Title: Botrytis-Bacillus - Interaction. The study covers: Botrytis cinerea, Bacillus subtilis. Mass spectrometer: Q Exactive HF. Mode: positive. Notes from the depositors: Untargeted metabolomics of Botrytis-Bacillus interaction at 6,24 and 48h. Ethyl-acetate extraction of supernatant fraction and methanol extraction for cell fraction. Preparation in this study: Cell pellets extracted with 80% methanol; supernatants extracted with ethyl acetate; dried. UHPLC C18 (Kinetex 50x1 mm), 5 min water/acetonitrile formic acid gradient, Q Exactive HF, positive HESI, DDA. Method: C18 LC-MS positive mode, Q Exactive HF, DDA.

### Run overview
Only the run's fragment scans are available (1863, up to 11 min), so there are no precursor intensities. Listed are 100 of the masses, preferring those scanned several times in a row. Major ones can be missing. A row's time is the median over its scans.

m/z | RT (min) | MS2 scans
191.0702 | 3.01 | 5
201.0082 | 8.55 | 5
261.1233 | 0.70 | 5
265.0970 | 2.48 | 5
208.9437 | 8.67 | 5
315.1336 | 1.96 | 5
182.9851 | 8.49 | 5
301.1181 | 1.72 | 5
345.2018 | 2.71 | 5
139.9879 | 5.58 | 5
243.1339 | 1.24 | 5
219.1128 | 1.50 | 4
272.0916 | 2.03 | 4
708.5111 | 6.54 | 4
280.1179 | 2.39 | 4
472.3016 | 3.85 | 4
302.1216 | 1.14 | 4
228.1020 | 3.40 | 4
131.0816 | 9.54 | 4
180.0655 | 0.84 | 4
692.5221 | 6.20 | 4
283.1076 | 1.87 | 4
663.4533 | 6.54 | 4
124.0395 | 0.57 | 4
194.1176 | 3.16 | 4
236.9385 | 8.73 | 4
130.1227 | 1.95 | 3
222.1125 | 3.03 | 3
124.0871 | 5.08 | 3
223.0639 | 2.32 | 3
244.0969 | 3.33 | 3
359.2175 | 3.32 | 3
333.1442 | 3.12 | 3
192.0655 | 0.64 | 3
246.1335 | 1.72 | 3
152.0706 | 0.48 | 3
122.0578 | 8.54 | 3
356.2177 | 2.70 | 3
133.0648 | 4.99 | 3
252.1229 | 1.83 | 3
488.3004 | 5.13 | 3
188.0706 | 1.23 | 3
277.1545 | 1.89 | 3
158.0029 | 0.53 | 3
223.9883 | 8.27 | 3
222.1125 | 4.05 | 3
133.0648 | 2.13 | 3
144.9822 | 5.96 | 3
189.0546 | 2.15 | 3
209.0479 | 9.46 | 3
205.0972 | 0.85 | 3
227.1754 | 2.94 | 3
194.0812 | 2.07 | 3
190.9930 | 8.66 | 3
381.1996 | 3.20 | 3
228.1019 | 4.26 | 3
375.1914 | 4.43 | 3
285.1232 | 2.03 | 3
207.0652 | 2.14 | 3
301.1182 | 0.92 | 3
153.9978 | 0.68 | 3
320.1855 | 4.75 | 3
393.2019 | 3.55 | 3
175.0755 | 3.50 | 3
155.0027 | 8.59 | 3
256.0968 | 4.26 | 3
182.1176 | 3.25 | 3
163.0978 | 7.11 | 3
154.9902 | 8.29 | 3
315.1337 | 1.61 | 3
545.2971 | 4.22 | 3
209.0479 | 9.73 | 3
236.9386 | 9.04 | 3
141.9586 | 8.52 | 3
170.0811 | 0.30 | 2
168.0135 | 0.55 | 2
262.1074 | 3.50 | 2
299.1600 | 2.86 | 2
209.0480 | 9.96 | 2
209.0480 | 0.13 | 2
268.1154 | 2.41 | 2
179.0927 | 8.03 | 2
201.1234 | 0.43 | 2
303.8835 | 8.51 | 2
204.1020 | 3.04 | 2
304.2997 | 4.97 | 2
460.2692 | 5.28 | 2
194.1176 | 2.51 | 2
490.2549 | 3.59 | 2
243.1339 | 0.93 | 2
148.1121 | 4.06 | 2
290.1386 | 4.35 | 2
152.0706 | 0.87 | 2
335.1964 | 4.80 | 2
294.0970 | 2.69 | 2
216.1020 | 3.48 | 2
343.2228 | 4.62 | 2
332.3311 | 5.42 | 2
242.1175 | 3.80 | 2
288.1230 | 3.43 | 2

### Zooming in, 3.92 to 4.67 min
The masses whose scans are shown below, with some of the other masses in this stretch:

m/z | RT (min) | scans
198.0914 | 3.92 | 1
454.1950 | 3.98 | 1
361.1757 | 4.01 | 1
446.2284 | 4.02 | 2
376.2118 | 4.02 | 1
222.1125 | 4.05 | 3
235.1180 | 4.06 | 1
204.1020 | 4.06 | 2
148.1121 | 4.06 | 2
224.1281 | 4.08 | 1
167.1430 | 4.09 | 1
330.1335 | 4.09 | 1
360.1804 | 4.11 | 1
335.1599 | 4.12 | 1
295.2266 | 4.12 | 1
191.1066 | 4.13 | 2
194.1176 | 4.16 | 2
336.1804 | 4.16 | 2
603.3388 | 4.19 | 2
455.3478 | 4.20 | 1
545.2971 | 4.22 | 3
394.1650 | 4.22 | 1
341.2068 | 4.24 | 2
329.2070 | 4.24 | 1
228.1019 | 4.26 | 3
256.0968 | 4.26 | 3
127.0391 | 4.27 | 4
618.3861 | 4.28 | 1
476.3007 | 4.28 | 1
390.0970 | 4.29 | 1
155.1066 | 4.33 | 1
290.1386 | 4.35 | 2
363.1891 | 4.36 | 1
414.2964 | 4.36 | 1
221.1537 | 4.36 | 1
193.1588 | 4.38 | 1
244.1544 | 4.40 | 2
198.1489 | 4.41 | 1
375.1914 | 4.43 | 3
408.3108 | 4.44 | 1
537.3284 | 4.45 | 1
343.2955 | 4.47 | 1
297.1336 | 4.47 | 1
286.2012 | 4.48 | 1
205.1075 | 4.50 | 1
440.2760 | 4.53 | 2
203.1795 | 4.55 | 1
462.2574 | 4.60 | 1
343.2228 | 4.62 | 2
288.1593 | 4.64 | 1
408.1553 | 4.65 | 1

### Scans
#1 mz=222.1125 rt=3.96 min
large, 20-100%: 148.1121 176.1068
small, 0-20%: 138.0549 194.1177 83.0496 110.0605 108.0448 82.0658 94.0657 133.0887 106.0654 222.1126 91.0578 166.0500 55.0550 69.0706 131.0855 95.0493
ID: C12H16NO3+; most likely C12H15NO3 as [M+H]+. No structure assigned. Confidence 0.93.
Candidates for C12H15NO3 [M+H]+, with the chance of each: CCC(C)C1C(=O)OCc2ccc(C=O)n21 0.21; CC(C)CC1C(=O)OCc2ccc(C=O)n21 0.12; Cc1ccc(C=O)n1C1C(=O)OC(C)C1C (in silico) 0.03; something else 0.64
Peaks: m/z 82.0658 C5H8N+; m/z 83.0496 C5H7O+; m/z 94.0657 C6H8N+; m/z 108.0448 C6H6NO+; m/z 110.0605 C6H8NO+; m/z 138.0549 C7H8NO2+ (loss of C5H8O); m/z 148.1121 C10H14N+ (loss of C2H2O3); m/z 176.1068 C11H14NO+ (loss of CH2O2); m/z 194.1177 C11H16NO2+ (loss of CO); m/z 222.1126 C12H16NO3+ (precursor)

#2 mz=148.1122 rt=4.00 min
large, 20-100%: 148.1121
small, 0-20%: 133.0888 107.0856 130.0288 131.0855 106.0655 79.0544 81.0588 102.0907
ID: Composition C10H14N+; not identified further. Confidence 1.00.
Peaks: m/z 79.0544 C6H7+ (loss of C4H7N); m/z 106.0655 C7H8N+ (loss of C3H6); m/z 107.0856 C8H11+ (loss of C2H3N); m/z 131.0855 C10H11+ (loss of NH3); m/z 148.1121 C10H14N+ (precursor)

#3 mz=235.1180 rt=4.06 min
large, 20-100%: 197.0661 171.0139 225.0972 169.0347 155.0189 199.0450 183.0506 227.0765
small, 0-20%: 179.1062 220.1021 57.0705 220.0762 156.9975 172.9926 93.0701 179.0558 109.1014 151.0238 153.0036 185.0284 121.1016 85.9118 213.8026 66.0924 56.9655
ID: No formula scored well. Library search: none.

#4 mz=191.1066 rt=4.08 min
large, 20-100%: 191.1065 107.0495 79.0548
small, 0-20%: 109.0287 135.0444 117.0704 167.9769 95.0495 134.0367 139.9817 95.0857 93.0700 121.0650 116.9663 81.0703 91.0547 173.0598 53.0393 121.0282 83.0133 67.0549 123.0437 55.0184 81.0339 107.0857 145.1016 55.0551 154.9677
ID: Composition C12H15O2+; not identified further. Confidence 0.99.
Peaks: m/z 53.0393 C4H5+; m/z 55.0184 C3H3O+; m/z 67.0549 C5H7+; m/z 79.0548 C6H7+; m/z 81.0339 C5H5O+; m/z 81.0703 C6H9+; m/z 83.0133 C4H3O2+; m/z 91.0547 C7H7+; m/z 93.0700 C7H9+ (loss of C5H6O2); m/z 95.0495 C6H7O+ (loss of C6H8O); m/z 95.0857 C7H11+ (loss of C5H4O2); m/z 107.0495 C7H7O+ (loss of C5H8O); m/z 107.0857 C8H11+ (loss of C4H4O2); m/z 109.0287 C6H5O2+ (loss of C6H10); m/z 117.0704 C9H9+ (loss of C3H6O2); m/z 121.0282 C7H5O2+ (loss of C5H10); m/z 121.0650 C8H9O+ (loss of C4H6O); m/z 123.0437 C7H7O2+ (loss of C5H8); m/z 134.0367 C8H6O2+•; m/z 135.0444 C8H7O2+ (loss of C4H8); m/z 145.1016 C11H13+ (loss of CH2O2); m/z 191.1065 C12H15O2+ (precursor)

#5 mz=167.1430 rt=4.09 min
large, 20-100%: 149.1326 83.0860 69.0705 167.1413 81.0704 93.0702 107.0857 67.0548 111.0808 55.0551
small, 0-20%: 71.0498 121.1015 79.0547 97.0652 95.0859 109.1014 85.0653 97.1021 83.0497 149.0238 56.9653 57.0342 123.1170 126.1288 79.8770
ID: Level 3: related to the [M+H-2H2O]+ ion of 12-Hydroxy lauric acid, O=C(O)CCCCCCCCCCCO, with -CH2 (-14.0157 Da). That gives C11H19O+.
Peaks: m/z 55.0551 C4H7+; m/z 57.0342 C3H5O+; m/z 67.0548 C5H7+; m/z 69.0705 C5H9+ (loss of C6H10O); m/z 71.0498 C4H7O+ (loss of C7H12); m/z 79.0547 C6H7+ (loss of C5H12O); m/z 81.0704 C6H9+ (loss of C5H10O); m/z 83.0497 C5H7O+ (loss of C6H12); m/z 83.0860 C6H11+ (loss of C5H8O); m/z 85.0653 C5H9O+ (loss of C6H10); m/z 93.0702 C7H9+ (loss of C4H10O); m/z 95.0859 C7H11+ (loss of C4H8O); m/z 97.0652 C6H9O+ (loss of C5H10); m/z 97.1021 C7H13+ (loss of C4H6O); m/z 107.0857 C8H11+ (loss of C3H8O); m/z 109.1014 C8H13+ (loss of C3H6O); m/z 111.0808 C7H11O+ (loss of C4H8); m/z 121.1015 C9H13+ (loss of C2H6O); m/z 123.1170 C9H15+ (loss of C2H4O); m/z 149.1326 C11H17+ (loss of H2O); m/z 167.1413 C11H19O+ (precursor)

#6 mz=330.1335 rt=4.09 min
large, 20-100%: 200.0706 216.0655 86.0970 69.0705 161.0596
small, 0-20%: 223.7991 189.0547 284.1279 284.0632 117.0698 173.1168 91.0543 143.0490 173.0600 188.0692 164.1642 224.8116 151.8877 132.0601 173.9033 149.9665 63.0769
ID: Composition C18H20NO5+; not identified further. Confidence 1.00.
Peaks: m/z 69.0705 C5H9+; m/z 86.0970 C5H12N+; m/z 91.0543 C7H7+; m/z 117.0698 C9H9+; m/z 143.0490 C10H7O+; m/z 161.0596 C10H9O2+; m/z 173.0600 C11H9O2+; m/z 189.0547 C11H9O3+; m/z 200.0706 C12H10NO2+; m/z 216.0655 C12H10NO3+; m/z 284.1279 C17H18NO3+ (loss of CH2O2)

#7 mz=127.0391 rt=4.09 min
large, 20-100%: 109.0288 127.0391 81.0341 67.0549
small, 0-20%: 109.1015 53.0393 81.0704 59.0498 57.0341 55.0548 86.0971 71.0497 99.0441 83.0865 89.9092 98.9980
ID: Composition C6H7O3+; not identified further. A better scan would help confirm this. Confidence 0.97.
Peaks: m/z 53.0393 C4H5+ (loss of C2H2O3); m/z 55.0548 C4H7+ (loss of C2O3); m/z 57.0341 C3H5O+ (loss of C3H2O2); m/z 71.0497 C4H7O+ (loss of C2O2); m/z 81.0341 C5H5O+ (loss of CH2O2); m/z 99.0441 C5H7O2+ (loss of CO); m/z 109.0288 C6H5O2+ (loss of H2O); m/z 127.0391 C6H7O3+ (precursor)

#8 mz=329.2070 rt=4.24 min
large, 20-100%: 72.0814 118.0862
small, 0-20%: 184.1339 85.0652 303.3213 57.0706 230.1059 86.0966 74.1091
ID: C16H29N2O5+; most likely C16H28N2O5 as [M+H]+. No structure assigned. Confidence 0.97.
Candidates for C16H28N2O5 [M+H]+, with the chance of each: CC(C)CC(=O)C(=O)NC(C(=O)NC(C(=O)O)C(C)C)C(C)C (in silico) 0.10; something else 0.90
Peaks: m/z 57.0706 C4H9+; m/z 72.0814 C4H10N+; m/z 85.0652 C5H9O+; m/z 118.0862 C5H12NO2+; m/z 184.1339 C10H18NO2+

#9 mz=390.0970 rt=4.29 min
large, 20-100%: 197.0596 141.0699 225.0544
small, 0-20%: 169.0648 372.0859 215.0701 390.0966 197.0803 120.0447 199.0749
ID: Composition C22H16NO6+; not identified further. Confidence 0.96.
Peaks: m/z 141.0699 C11H9+; m/z 169.0648 C12H9O+; m/z 197.0596 C13H9O2+; m/z 215.0701 C13H11O3+; m/z 225.0544 C14H9O3+; m/z 390.0966 C22H16NO6+ (precursor)

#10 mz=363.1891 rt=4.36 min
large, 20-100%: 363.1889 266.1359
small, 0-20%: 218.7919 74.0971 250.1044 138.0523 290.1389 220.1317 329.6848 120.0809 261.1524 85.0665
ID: C17H28N2NaO5+; most likely C17H28N2O5 as [M+Na]+. No structure assigned. Confidence 0.96. Class: Carboxylic acids and derivatives.
Peaks: m/z 74.0971 C4H12N+; m/z 120.0809 C8H10N+; m/z 138.0523 C5H9NNaO2+; m/z 220.1317 C11H19NNaO2+; m/z 266.1359 C12H21NNaO4+ (loss of C5H7NO); m/z 290.1389 C16H20NO4+; m/z 363.1889 C17H28N2NaO5+ (precursor)

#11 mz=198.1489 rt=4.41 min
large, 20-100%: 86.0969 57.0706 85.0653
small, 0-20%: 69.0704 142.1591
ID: Composition C11H20NO2+; not identified further. Confidence 1.00.
Peaks: m/z 57.0706 C4H9+; m/z 69.0704 C5H9+; m/z 85.0653 C5H9O+; m/z 86.0969 C5H12N+

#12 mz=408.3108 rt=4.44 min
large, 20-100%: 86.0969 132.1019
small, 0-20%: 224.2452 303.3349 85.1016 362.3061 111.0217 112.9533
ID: C24H42NO4+; most likely C24H41NO4 as [M+H]+. No structure assigned. Confidence 0.79.
Peaks: m/z 85.1016 C6H13+; m/z 86.0969 C5H12N+; m/z 132.1019 C6H14NO2+; m/z 362.3061 C23H40NO2+ (loss of CH2O2)

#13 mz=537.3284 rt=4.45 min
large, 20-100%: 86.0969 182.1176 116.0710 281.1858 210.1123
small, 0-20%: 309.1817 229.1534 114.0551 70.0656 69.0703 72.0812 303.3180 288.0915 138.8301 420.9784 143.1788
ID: C27H45N4O7+; most likely C27H44N4O7 as [M+H]+. No structure assigned. Confidence 0.96. Class: Carboxylic acids and derivatives.
Peaks: m/z 69.0703 C5H9+; m/z 70.0656 C4H8N+; m/z 72.0812 C4H10N+; m/z 86.0969 C5H12N+; m/z 114.0551 C5H8NO2+; m/z 116.0710 C5H10NO2+; m/z 182.1176 C10H16NO2+; m/z 210.1123 C11H16NO3+; m/z 281.1858 C15H25N2O3+; m/z 309.1817 C16H25N2O4+

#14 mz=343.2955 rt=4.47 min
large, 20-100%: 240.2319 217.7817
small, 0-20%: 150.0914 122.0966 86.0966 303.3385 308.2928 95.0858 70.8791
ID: Composition C19H39N2O3+; not identified further. Confidence 1.00.
Peaks: m/z 86.0966 C5H12N+; m/z 95.0858 C7H11+; m/z 122.0966 C8H12N+; m/z 150.0914 C9H12NO+; m/z 240.2319 C15H30NO+

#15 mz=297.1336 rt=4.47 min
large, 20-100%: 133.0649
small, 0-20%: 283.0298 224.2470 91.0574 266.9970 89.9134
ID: C15H21O6+; most likely C15H20O6 as [M+H]+. No structure assigned. Confidence 0.93.
Peaks: m/z 133.0649 C9H9O+

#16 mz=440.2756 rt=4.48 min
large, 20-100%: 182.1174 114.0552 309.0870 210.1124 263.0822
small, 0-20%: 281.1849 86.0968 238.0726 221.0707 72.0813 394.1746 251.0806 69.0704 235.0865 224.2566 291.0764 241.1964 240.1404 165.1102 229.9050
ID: C22H38N3O6+; most likely C22H37N3O6 as [M+H]+. No structure assigned. A better scan would help confirm this. Confidence 0.87.
Peaks: m/z 69.0704 C5H9+; m/z 72.0813 C4H10N+; m/z 86.0968 C5H12N+; m/z 114.0552 C5H8NO2+; m/z 182.1174 C10H16NO2+; m/z 210.1124 C11H16NO3+; m/z 221.0707 C14H9N2O+; m/z 235.0865 C15H11N2O+; m/z 241.1964 C18H25+

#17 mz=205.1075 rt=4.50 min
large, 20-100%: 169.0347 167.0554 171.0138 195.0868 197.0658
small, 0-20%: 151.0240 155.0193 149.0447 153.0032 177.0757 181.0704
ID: Mass differences fit C4H8 to 149.0447. Low-mass fragments fit 149.0447 C5H9O5+. No formula scored well. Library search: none.

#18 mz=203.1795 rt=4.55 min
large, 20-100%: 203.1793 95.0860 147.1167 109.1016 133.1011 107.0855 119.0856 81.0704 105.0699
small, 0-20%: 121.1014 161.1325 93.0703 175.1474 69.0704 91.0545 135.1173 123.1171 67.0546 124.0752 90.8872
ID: Composition C15H23+; not identified further. Confidence 1.00.
Peaks: m/z 67.0546 C5H7+; m/z 69.0704 C5H9+; m/z 81.0704 C6H9+; m/z 91.0545 C7H7+; m/z 93.0703 C7H9+; m/z 95.0860 C7H11+; m/z 105.0699 C8H9+ (loss of C7H14); m/z 107.0855 C8H11+ (loss of C7H12); m/z 109.1016 C8H13+ (loss of C7H10); m/z 119.0856 C9H11+ (loss of C6H12); m/z 121.1014 C9H13+ (loss of C6H10); m/z 123.1171 C9H15+ (loss of C6H8); m/z 133.1011 C10H13+ (loss of C5H10); m/z 135.1173 C10H15+ (loss of C5H8); m/z 147.1167 C11H15+ (loss of C4H8); m/z 161.1325 C12H17+ (loss of C3H6); m/z 203.1793 C15H23+ (precursor)

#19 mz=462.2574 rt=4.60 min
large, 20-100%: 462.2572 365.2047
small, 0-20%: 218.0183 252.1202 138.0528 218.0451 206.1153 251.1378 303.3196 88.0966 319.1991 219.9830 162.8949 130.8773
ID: Appears at about the same time as scan 16, and together they fit one molecule, C22H37N3O6, as [M+H]+ there and [M+Na]+ here. That would make the ion C22H37N3NaO6+.
Peaks: m/z 138.0528 C5H9NNaO2+; m/z 206.1153 C10H17NNaO2+; m/z 218.0183 C7H5N3NaO4+; m/z 218.0451 C11H8NO4+; m/z 251.1378 C11H20N2NaO3+; m/z 319.1991 C16H28N2NaO3+; m/z 365.2047 C17H30N2NaO5+ (loss of C5H7NO); m/z 462.2572 C22H37N3NaO6+ (precursor)

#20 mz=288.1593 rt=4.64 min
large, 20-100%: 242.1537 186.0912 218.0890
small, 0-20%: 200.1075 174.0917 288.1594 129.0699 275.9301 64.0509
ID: C17H22NO3+; most likely C17H21NO3 as [M+H]+. No structure assigned. Confidence 0.94.
Peaks: m/z 129.0699 C10H9+; m/z 174.0917 C11H12NO+; m/z 186.0912 C12H12NO+; m/z 200.1075 C13H14NO+ (loss of C4H8O2); m/z 242.1537 C16H20NO+ (loss of CH2O2); m/z 288.1594 C17H22NO3+ (precursor)

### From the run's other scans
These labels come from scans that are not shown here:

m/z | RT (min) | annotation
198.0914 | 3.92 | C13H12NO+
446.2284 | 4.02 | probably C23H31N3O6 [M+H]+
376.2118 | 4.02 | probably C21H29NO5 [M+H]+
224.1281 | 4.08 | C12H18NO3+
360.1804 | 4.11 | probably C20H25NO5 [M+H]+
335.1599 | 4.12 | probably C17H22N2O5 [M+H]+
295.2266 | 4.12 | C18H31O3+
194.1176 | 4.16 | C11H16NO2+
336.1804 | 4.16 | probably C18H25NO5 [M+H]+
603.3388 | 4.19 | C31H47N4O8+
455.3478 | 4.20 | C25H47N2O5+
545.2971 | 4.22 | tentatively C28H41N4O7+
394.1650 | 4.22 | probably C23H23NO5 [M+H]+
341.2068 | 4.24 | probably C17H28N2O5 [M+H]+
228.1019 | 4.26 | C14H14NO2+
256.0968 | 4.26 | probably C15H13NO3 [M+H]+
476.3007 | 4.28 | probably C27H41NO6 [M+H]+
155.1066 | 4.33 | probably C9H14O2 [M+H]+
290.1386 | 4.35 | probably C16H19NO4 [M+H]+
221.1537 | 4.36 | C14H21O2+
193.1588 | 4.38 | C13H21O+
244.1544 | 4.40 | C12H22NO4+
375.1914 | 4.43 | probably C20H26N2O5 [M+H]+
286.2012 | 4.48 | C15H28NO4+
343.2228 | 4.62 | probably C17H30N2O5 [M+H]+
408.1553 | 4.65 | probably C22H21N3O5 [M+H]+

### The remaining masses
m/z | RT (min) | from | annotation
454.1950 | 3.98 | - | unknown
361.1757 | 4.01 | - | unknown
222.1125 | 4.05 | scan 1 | probably C12H15NO3 [M+H]+
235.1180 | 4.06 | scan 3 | unknown
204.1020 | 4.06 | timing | probably [M+H-H2O]+ of the molecule that gives 222.1125 (C12H15NO3)
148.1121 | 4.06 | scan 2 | C10H14N+
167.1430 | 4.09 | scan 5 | C11H19O+
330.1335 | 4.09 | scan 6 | C18H20NO5+
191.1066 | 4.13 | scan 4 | C12H15O2+
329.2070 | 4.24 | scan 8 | probably C16H28N2O5 [M+H]+
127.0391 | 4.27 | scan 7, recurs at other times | probably C6H7O3+ (perhaps background, or a peak's tail)
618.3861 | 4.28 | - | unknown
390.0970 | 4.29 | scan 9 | C22H16NO6+
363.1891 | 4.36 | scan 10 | probably C17H28N2O5 [M+Na]+
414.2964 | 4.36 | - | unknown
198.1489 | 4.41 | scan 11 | C11H20NO2+
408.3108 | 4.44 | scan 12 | probably C24H41NO4 [M+H]+
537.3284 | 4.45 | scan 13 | probably C27H44N4O7 [M+H]+
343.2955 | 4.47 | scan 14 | C19H39N2O3+
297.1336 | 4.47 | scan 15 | probably C15H20O6 [M+H]+
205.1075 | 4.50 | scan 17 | unknown
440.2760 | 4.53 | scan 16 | probably C22H37N3O6 [M+H]+
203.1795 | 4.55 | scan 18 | C15H23+
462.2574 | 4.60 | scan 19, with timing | probably [M+Na]+ of the molecule that gives 440.2760 (C22H37N3O6)
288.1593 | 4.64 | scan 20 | probably C17H21NO3 [M+H]+

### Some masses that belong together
- At 4.05 min, 2 masses probably come from one molecule, C12H15NO3: 222.1125 [M+H]+ and 204.1020 [M+H-H2O]+.
- At 4.53 min, 2 masses probably come from one molecule, C22H37N3O6: 440.2760 [M+H]+ and 462.2574 [M+Na]+.